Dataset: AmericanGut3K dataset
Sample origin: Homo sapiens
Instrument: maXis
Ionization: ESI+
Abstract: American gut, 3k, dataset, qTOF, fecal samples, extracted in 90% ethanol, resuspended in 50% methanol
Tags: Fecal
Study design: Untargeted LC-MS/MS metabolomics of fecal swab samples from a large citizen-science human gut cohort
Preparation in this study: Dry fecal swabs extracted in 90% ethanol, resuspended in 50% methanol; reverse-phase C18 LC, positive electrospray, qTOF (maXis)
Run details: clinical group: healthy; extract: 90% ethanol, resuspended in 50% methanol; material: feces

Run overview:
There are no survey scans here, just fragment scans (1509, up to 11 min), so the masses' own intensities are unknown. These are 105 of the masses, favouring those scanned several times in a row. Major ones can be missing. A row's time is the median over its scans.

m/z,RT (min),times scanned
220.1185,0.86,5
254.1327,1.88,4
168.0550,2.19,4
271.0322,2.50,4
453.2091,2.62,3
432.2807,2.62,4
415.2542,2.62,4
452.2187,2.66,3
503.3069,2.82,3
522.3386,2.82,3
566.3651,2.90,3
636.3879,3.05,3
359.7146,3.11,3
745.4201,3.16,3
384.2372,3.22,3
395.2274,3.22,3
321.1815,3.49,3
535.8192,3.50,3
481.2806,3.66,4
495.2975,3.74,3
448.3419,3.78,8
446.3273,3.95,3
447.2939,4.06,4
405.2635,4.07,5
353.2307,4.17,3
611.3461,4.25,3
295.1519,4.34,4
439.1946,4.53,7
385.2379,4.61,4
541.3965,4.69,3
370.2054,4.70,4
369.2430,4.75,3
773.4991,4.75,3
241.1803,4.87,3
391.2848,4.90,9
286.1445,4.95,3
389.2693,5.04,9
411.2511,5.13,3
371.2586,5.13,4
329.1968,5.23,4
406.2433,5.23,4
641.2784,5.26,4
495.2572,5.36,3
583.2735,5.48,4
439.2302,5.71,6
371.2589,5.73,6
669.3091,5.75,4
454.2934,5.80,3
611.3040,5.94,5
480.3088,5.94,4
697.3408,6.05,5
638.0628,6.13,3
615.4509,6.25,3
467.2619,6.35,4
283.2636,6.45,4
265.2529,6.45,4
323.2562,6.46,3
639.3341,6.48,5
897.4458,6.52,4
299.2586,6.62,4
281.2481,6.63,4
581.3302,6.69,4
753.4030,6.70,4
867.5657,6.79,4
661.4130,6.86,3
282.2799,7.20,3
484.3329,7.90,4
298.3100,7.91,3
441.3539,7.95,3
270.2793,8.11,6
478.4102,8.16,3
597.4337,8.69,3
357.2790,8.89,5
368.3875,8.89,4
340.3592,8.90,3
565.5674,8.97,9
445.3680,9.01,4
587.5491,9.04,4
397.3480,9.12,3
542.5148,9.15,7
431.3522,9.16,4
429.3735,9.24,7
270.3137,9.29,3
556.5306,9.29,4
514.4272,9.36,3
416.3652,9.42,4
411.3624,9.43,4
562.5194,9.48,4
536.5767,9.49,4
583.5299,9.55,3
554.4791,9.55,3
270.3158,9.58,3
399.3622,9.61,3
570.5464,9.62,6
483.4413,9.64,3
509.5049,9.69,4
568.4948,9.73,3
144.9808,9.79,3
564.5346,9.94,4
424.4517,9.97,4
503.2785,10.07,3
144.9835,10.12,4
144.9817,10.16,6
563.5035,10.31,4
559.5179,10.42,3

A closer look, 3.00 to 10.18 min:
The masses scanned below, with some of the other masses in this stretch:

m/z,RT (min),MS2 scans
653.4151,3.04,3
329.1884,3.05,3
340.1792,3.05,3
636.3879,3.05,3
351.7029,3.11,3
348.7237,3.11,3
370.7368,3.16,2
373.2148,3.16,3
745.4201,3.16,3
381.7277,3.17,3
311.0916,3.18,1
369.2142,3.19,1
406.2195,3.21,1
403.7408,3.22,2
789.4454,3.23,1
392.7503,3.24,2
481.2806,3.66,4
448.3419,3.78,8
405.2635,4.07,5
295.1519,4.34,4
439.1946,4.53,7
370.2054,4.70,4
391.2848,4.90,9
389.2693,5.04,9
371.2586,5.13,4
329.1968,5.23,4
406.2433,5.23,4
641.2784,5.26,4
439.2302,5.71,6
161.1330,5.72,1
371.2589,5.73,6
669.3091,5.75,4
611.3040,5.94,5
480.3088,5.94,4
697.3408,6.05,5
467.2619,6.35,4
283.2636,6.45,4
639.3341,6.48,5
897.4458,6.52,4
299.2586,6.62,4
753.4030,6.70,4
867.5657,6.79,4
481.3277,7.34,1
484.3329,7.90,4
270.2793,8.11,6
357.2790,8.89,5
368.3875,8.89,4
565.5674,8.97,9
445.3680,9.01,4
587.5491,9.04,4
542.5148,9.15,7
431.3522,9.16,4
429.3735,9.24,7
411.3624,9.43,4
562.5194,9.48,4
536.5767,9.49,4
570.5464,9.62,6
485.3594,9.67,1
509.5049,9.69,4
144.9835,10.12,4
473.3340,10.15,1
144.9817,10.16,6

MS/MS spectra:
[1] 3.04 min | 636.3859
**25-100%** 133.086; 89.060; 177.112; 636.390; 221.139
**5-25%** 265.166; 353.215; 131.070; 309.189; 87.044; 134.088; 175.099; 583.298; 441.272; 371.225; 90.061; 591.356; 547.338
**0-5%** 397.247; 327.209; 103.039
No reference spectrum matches. No formula scored well. By mass alone: 89.060 C4H9O2+, 87.044 C4H7O2+.

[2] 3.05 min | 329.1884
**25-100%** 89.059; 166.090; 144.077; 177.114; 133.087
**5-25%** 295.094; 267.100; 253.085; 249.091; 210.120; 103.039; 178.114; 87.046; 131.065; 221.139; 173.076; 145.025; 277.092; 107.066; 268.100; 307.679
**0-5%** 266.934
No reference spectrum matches. No formula scored well. By mass alone: 133.087 C6H13O3+, 103.039 C4H7O3+.

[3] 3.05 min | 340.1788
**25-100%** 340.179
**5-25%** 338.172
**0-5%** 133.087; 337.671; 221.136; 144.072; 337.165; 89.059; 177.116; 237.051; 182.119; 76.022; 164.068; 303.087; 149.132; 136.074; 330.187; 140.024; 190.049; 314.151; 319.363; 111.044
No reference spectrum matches. No formula scored well. By mass alone: 149.132 C11H17+, 133.087 C6H13O3+, 89.059 C4H9O2+.

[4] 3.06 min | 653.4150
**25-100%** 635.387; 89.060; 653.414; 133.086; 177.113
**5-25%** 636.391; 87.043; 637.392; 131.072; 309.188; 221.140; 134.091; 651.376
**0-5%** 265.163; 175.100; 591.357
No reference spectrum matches. No formula scored well. By mass alone: 89.060 C4H9O2+, 87.043 C4H7O2+.

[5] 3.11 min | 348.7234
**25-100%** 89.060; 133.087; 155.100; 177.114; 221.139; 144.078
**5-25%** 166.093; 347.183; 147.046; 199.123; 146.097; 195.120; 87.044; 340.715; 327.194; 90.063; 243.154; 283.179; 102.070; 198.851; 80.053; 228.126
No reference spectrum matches. No formula scored well. By mass alone: 146.097 C10H12N+, 89.060 C4H9O2+, 87.044 C4H7O2+.

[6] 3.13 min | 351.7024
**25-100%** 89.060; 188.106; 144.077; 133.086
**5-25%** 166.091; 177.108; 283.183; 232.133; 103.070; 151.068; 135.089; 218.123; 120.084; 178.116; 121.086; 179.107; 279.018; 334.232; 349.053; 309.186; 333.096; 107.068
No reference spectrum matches. No formula scored well. By mass alone: 133.086 C6H13O3+, 121.086 C5H13O3+, 89.060 C4H9O2+.

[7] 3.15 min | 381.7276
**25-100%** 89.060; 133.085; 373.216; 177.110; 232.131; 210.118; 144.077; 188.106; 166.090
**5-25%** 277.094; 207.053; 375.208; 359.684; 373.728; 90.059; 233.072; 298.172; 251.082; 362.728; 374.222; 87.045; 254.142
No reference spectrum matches. No formula scored well. By mass alone: 89.060 C4H9O2+, 87.045 C4H7O2+.

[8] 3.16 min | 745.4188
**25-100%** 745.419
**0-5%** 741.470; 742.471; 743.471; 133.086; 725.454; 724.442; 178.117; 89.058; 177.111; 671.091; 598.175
Ion formula probably C32H66NaO17+. A better scan would help confirm this.

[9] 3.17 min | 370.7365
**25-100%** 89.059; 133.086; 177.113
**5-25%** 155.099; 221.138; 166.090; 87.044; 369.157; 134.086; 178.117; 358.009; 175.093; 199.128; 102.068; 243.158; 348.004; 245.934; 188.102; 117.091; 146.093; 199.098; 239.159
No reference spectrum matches. No formula scored well. By mass alone: 89.059 C4H9O2+, 87.044 C4H7O2+.

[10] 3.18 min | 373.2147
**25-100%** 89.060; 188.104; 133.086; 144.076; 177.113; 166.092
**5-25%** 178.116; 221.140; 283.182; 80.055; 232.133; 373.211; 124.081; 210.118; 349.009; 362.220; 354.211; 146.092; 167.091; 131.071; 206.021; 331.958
Likely magnesium adduct ion: MgC11H33N4O8+. Estimated probability 0.58.

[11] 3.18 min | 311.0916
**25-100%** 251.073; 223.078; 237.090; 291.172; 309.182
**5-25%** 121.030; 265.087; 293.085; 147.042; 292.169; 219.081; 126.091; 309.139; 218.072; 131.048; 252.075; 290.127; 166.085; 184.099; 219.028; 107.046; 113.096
Ion formula probably C18H15O5+. A better scan would help confirm this. Much of the strong signal is not assigned to this ion.

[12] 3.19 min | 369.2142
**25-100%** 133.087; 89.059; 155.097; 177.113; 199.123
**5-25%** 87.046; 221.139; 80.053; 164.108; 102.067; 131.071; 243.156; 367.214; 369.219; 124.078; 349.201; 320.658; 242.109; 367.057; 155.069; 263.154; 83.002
Likely magnesium adduct ion: MgC15H36NO5Cl+. Estimated probability 0.52.

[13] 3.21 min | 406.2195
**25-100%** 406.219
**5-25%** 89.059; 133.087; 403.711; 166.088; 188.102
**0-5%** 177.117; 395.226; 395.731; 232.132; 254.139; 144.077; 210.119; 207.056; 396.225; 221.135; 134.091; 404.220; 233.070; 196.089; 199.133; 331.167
Likely magnesium adduct ion: MgC16H35N4O4Cl+. Estimated probability 0.51.

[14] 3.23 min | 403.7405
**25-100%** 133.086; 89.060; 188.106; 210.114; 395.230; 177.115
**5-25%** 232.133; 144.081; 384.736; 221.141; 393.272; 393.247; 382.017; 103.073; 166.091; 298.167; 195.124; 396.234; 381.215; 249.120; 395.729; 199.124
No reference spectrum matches. No formula scored well. By mass alone: 144.081 C10H10N+, 89.060 C4H9O2+.

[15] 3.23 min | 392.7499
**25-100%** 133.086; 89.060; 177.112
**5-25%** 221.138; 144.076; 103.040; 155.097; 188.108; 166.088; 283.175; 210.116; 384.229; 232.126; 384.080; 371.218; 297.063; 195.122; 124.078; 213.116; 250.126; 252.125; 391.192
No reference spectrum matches. No formula scored well. By mass alone: 144.076 C5H10N3O2+, 103.040 C4H7O3+, 89.060 C4H9O2+.

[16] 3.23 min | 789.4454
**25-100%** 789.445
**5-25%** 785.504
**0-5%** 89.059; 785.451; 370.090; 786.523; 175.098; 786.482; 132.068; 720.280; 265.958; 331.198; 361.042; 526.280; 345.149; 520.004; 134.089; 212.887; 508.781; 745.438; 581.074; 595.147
Ion formula probably C34H70NaO18+. This ion alone may not settle the call.

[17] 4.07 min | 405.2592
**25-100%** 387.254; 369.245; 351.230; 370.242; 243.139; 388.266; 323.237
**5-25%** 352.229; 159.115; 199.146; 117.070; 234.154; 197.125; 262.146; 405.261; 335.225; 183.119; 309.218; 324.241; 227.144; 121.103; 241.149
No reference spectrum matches. No formula scored well. Neutral losses: 3 H2O to 351.230. By mass alone: 117.070 C9H9+.

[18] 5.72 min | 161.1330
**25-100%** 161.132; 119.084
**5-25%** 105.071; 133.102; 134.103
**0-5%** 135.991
Ion formula probably C12H17+. This ion alone may not settle the call.

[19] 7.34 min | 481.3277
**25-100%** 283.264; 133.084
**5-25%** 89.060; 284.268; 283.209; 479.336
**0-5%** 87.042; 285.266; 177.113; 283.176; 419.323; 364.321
Ion formula probably C29H46NaO4+. This ion alone may not settle the call. Estimated probability 0.70.
Peaks: 283.264 = C18H35O2+ (C11H11NaO2 lost)

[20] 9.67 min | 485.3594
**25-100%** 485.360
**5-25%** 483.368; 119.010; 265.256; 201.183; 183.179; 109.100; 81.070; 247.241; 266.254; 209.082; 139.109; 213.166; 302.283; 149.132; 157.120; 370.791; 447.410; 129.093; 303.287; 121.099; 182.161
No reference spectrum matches. No formula scored well. By mass alone: 149.132 C11H17+, 81.070 C6H9+.

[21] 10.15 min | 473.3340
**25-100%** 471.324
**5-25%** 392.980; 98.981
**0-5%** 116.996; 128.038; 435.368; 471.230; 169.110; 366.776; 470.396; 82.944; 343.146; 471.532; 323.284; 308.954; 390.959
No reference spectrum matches. Ranked ion formulas (unconfirmed): C24H51NaO5P+, score 0.11.

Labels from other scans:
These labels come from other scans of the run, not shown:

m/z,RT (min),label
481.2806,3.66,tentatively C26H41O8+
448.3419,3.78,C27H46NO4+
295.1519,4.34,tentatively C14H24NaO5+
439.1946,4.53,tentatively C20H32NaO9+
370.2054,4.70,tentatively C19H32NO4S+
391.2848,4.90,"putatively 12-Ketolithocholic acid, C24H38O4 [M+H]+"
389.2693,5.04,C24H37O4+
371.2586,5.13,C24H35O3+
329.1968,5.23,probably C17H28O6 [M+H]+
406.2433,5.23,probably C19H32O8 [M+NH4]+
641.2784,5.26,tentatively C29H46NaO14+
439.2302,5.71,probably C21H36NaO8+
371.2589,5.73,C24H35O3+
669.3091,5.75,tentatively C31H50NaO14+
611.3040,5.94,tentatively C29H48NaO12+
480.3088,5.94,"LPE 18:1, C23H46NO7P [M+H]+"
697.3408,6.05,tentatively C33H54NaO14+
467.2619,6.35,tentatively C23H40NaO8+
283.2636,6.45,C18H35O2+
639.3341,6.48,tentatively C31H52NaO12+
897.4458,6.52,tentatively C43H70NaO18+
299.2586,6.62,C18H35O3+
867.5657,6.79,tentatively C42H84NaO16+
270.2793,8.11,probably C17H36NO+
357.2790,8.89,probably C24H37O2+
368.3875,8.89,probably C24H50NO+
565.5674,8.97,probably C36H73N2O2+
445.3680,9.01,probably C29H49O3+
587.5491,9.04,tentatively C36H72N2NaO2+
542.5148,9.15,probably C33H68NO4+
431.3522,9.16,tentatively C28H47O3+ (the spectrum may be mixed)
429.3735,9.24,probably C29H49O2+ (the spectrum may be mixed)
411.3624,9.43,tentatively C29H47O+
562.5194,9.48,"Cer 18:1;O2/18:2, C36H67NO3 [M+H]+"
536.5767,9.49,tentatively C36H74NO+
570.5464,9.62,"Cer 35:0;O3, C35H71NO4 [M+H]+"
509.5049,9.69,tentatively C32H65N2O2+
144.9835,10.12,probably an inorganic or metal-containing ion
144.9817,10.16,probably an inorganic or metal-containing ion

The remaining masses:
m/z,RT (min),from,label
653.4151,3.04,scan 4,unassigned
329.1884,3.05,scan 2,unassigned
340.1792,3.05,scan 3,unassigned
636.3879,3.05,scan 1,unassigned
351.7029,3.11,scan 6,unassigned
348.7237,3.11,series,"likely an ethoxylated polymer, in a series with steps of C2H4O"
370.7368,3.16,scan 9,unassigned
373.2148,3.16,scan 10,probably a magnesium adduct ion
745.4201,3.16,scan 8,tentatively C32H66NaO17+
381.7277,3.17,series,"likely an ethoxylated polymer, in a series with steps of C2H4O"
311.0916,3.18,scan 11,tentatively C18H15O5+ (the spectrum may be mixed)
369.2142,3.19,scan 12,probably a magnesium adduct ion
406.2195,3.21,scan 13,probably a magnesium adduct ion
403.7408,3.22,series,"likely an ethoxylated polymer, in a series with steps of C2H4O"
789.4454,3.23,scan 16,tentatively C34H70NaO18+
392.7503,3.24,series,"likely an ethoxylated polymer, in a series with steps of C2H4O"
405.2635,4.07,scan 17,unassigned
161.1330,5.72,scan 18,tentatively C12H17+
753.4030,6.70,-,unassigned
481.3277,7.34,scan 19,tentatively C29H46NaO4+
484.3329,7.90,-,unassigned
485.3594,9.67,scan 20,unassigned
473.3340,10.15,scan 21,unassigned